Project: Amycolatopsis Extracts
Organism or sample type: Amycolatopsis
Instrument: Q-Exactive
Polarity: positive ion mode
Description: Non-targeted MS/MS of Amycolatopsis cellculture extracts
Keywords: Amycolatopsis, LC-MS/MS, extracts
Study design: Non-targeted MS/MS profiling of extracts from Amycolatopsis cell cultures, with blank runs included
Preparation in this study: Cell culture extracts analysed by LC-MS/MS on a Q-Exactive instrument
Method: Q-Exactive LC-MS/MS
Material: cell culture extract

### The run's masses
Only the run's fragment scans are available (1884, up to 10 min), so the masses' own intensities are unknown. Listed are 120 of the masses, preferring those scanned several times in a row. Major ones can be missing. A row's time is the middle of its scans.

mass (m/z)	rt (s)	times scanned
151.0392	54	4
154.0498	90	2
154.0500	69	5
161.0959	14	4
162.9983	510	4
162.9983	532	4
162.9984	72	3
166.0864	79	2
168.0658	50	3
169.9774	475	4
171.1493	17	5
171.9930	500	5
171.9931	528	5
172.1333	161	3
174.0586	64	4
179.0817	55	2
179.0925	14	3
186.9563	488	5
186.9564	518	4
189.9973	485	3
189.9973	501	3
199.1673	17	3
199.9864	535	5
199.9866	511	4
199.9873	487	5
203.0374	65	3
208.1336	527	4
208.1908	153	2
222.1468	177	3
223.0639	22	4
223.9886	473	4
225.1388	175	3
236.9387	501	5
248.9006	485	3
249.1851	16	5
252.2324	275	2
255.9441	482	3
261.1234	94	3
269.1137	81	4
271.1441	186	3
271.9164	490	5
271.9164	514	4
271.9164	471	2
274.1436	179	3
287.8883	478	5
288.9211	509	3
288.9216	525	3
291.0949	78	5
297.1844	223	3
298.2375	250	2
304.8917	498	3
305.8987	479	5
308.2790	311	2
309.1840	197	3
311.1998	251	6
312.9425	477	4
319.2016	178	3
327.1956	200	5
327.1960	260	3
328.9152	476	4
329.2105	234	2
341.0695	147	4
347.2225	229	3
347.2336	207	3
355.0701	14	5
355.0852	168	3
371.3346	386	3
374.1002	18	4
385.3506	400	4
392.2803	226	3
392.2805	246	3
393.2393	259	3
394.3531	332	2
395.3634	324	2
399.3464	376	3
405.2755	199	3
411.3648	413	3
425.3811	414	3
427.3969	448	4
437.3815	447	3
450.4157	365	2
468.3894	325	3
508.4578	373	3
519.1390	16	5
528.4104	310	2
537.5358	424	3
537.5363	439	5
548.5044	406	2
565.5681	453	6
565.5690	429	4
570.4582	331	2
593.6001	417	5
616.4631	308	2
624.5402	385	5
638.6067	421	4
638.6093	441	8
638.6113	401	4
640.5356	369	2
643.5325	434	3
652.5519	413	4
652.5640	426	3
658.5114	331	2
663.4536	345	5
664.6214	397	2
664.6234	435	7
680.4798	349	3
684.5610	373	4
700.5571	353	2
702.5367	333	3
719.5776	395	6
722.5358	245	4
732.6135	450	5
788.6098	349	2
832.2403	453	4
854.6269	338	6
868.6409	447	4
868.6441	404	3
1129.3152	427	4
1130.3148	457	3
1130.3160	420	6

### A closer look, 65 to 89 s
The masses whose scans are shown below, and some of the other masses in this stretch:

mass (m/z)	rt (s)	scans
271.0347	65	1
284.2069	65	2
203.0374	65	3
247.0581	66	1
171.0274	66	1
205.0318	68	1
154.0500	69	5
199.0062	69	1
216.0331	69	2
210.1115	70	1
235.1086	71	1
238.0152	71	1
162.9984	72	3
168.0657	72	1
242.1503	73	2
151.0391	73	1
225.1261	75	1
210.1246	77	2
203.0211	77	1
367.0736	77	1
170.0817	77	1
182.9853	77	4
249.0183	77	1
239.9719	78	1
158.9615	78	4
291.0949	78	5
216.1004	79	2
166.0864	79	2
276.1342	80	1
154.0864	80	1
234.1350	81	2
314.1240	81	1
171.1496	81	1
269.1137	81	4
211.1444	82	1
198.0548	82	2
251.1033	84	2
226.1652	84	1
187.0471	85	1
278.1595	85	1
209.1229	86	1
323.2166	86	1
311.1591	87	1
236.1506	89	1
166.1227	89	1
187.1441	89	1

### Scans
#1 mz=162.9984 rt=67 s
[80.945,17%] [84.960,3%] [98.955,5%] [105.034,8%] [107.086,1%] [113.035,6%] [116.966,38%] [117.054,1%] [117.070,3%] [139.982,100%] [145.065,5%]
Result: Likely inorganic or metal-containing ion. Estimated probability 0.80.

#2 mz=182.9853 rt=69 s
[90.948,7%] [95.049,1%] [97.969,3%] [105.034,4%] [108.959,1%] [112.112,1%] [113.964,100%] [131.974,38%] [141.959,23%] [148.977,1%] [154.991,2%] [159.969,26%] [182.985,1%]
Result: Likely inorganic or metal-containing ion. Estimated probability 0.80.

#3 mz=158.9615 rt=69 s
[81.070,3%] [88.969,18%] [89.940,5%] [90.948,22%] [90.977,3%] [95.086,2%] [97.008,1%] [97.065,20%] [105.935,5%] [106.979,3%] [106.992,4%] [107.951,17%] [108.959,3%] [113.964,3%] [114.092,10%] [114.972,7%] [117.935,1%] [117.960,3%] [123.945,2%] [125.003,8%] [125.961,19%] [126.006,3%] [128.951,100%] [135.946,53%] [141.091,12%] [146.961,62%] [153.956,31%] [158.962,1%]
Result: Likely salt cluster ion. Estimated probability 0.80.

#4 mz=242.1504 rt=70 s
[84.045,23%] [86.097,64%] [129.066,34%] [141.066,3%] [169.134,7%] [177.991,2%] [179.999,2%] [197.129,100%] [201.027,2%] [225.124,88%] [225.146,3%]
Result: [M+H]+ of C11H19N3O3; a weak lead is CC(C)CC1NC(=O)C(CCC(N)=O)NC1=O or something close to it. Estimated probability 0.64. Likely class: Carboxylic acids and derivatives.
Assigned peaks:
225.124 C11H17N2O3+ loss of NH3
197.129 C10H17N2O2+ loss of CH3NO
169.134 C9H17N2O+ loss of C2H3NO2
129.066 C5H9N2O2+ loss of C6H11NO
86.097 C5H12N+ loss of C6H8N2O3
84.045 C4H6NO+ loss of C7H14N2O2

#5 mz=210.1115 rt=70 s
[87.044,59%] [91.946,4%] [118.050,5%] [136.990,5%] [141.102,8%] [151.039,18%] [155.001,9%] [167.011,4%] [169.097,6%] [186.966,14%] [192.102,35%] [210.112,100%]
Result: C11H16NO3+; most likely C11H15NO3 as [M+H]+. No structure assigned. Estimated probability 0.72.
Assigned peaks:
210.112 C11H16NO3+ precursor
192.102 C11H14NO2+ loss of H2O
151.039 C8H7O3+ loss of C3H9N
118.050 C4H8NO3+ loss of C7H8
87.044 C4H7O2+ loss of C7H9NO

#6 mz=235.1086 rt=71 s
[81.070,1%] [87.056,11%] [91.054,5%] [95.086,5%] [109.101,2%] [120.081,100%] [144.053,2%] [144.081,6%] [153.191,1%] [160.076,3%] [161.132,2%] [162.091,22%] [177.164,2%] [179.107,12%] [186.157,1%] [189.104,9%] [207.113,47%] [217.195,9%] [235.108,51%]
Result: [M+H]+ of C12H14N2O3; a weak lead is CYCLO(-PHE-SER), O=C1NC(Cc2ccccc2)C(=O)NC1CO or something close to it. Estimated probability 0.60. Likely class: Carboxylic acids and derivatives.
Assigned peaks:
235.108 C12H15N2O3+ precursor
207.113 C11H15N2O2+ loss of CO
189.104 C11H13N2O+ loss of CH2O2
179.107 C11H15O2+ loss of CN2O
162.091 C10H12NO+ loss of C2H3NO2
144.081 C10H10N+ loss of C2H5NO3
120.081 C8H10N+ loss of C4H5NO3
95.086 C7H11+ loss of C5H4N2O3
91.054 C7H7+ loss of C5H8N2O3
87.056 C3H7N2O+ loss of C9H8O2

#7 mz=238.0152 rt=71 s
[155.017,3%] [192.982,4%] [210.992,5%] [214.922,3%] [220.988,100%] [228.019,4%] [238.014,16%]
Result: Best ion formula, uncertain: C8H9NNaO4S+. Another ion of the same compound would help confirm this. Estimated probability 0.78.
Assigned peaks:
238.014 C8H9NNaO4S+ precursor
220.988 C8H6NaO4S+ loss of NH3

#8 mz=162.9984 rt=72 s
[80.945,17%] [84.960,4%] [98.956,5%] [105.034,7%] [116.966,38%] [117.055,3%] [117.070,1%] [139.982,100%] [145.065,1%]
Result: Likely inorganic or metal-containing ion. Estimated probability 0.80.

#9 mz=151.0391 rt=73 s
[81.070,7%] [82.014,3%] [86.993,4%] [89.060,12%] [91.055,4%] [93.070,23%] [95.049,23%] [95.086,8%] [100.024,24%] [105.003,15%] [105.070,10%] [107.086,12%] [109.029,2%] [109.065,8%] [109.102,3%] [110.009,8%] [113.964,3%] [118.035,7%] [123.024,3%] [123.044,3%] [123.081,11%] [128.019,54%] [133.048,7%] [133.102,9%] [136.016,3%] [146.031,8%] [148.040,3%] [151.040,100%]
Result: Best ion formula, uncertain: C8H7O3+. Some main peaks are unassigned, so the spectrum may be mixed.

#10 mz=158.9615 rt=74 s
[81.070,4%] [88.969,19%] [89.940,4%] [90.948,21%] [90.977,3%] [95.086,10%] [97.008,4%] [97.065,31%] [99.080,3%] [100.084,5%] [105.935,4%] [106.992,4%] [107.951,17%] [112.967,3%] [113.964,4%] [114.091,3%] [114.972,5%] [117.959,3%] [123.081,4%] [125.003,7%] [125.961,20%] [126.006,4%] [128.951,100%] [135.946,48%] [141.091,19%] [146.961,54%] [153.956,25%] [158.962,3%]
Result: Likely salt cluster ion. Estimated probability 0.80.

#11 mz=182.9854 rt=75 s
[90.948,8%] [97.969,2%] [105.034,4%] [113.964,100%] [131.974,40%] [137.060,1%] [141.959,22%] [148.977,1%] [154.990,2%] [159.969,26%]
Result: Likely inorganic or metal-containing ion. Estimated probability 0.80.

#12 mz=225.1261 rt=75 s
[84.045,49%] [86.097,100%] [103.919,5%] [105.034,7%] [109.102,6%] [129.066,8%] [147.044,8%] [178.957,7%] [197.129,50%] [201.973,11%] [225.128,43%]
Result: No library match. Formula: undetermined. Small ions: 109.102 C8H13+, 86.097 C5H12N+. Often a marker: 86.097 (leucine or isoleucine immonium); isomers are possible.

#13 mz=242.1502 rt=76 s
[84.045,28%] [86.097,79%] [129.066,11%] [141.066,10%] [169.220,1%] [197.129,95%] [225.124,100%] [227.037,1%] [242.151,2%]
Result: [M+H]+ of C11H19N3O3; a weak lead is CC(C)CC1NC(=O)C(CCC(N)=O)NC1=O or something close to it. Estimated probability 0.64. Likely class: Carboxylic acids and derivatives.
Assigned peaks:
242.151 C11H20N3O3+ precursor
225.124 C11H17N2O3+ loss of NH3
197.129 C10H17N2O2+ loss of CH3NO
141.066 C6H9N2O2+ loss of C5H11NO
129.066 C5H9N2O2+ loss of C6H11NO
86.097 C5H12N+ loss of C6H8N2O3
84.045 C4H6NO+ loss of C7H14N2O2

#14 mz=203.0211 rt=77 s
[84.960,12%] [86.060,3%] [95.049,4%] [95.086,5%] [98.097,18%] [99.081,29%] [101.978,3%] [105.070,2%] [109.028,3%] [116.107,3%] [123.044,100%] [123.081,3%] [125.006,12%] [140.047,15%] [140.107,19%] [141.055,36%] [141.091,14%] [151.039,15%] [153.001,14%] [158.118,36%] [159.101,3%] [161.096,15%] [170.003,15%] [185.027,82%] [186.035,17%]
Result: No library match. Formula: undetermined.

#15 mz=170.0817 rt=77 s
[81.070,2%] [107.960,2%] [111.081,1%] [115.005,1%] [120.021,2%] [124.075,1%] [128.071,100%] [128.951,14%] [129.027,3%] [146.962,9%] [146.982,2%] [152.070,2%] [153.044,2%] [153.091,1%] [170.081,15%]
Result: Composition C8H12NO3+; not identified further. Estimated probability 1.00.
Assigned peaks:
170.081 C8H12NO3+ precursor
128.071 C6H10NO2+ loss of C2H2O

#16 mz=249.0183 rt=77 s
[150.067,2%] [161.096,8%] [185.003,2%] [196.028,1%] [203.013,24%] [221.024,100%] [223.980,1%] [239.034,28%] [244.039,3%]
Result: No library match. Formula candidates: C7H9N2O6S+, score 0.36; C9H11Cl2N2O2+, score 0.34. Mass differences fit CO to 221.024, CH2O2 to 203.013.

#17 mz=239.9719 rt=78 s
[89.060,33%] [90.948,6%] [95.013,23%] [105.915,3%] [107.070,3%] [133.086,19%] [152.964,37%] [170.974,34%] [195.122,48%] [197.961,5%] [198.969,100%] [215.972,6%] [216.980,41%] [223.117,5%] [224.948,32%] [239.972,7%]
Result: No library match. Formula: undetermined.

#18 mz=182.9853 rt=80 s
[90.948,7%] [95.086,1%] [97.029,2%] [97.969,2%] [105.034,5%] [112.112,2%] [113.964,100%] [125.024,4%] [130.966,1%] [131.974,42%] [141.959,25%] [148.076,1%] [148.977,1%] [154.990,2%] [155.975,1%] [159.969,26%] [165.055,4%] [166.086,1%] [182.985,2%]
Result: Likely inorganic or metal-containing ion. Estimated probability 0.80.

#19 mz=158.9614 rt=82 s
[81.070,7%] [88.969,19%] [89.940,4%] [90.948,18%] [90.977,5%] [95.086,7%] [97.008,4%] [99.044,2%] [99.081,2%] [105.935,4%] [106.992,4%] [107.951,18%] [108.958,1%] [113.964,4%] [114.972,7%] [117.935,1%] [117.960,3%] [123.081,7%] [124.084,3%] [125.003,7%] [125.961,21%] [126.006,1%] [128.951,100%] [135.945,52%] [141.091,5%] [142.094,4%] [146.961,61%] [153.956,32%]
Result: Likely salt cluster ion. Estimated probability 0.80.

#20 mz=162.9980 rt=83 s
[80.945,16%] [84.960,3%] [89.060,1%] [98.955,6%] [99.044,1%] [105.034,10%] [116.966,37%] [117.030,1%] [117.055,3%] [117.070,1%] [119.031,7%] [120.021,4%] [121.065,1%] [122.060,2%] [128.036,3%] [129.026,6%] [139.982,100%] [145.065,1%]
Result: Likely inorganic or metal-containing ion. Estimated probability 0.80.

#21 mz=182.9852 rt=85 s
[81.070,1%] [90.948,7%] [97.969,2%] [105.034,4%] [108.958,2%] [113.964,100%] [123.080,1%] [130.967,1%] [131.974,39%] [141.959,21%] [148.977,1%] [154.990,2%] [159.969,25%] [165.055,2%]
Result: Likely inorganic or metal-containing ion. Estimated probability 0.80.

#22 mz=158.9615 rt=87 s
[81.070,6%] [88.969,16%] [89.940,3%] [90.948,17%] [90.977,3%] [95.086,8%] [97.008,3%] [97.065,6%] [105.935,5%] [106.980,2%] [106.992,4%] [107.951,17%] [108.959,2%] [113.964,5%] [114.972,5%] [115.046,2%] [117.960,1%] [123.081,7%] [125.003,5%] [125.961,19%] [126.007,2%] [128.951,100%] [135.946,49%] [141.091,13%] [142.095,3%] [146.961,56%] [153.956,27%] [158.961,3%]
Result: Likely salt cluster ion. Estimated probability 0.80.

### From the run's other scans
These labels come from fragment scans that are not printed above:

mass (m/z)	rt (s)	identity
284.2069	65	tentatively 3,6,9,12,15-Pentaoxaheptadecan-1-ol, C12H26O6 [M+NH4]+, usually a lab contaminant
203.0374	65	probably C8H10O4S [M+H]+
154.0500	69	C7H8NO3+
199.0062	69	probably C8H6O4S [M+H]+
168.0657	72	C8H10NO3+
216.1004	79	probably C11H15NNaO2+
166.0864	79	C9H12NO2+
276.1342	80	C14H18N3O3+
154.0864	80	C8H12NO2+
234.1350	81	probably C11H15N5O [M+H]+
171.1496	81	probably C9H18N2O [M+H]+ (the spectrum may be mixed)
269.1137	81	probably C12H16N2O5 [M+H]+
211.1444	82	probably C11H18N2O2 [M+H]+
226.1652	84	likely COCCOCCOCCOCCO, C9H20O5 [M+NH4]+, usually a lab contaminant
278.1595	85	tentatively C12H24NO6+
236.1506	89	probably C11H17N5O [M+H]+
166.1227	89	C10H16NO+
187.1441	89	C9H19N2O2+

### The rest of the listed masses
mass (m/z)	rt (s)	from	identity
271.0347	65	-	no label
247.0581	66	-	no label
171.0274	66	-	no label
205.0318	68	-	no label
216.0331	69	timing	probably [M+NH4]+ of the molecule that gives 199.0062 (C8H6O4S)
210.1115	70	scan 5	probably C11H15NO3 [M+H]+
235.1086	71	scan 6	tentatively CYCLO(-PHE-SER) or an isomer, C12H14N2O3 [M+H]+
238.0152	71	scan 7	tentatively C8H9NNaO4S+
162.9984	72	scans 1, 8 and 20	probably an inorganic or metal-containing ion
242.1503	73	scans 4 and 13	tentatively CC(C)CC1NC(=O)C(CCC(N)=O)NC1=O or an isomer, C11H19N3O3 [M+H]+
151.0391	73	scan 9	tentatively C8H7O3+ (the spectrum may be mixed)
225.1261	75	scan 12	no label
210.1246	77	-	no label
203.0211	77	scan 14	no label
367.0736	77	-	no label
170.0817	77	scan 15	C8H12NO3+
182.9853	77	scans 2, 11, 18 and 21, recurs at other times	probably an inorganic or metal-containing ion (perhaps background, or a peak's tail)
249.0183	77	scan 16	no label
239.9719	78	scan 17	no label
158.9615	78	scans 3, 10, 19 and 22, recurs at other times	probably a salt cluster ion (perhaps background, or a peak's tail)
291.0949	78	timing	probably [M+Na]+ of the molecule that gives 269.1137 (C12H16N2O5)
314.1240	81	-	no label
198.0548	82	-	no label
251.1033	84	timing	probably [M+H-H2O]+ of the molecule that gives 269.1137 (C12H16N2O5)
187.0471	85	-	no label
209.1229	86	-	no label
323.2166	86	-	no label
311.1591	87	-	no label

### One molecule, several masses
- At 69 s, 2 masses probably come from one molecule, C8H6O4S: 199.0062 [M+H]+ and 216.0331 [M+NH4]+.
- At 81 s, 3 masses probably come from one molecule, C12H16N2O5: 269.1137 [M+H]+, 291.0949 [M+Na]+ and 251.1033 [M+H-H2O]+.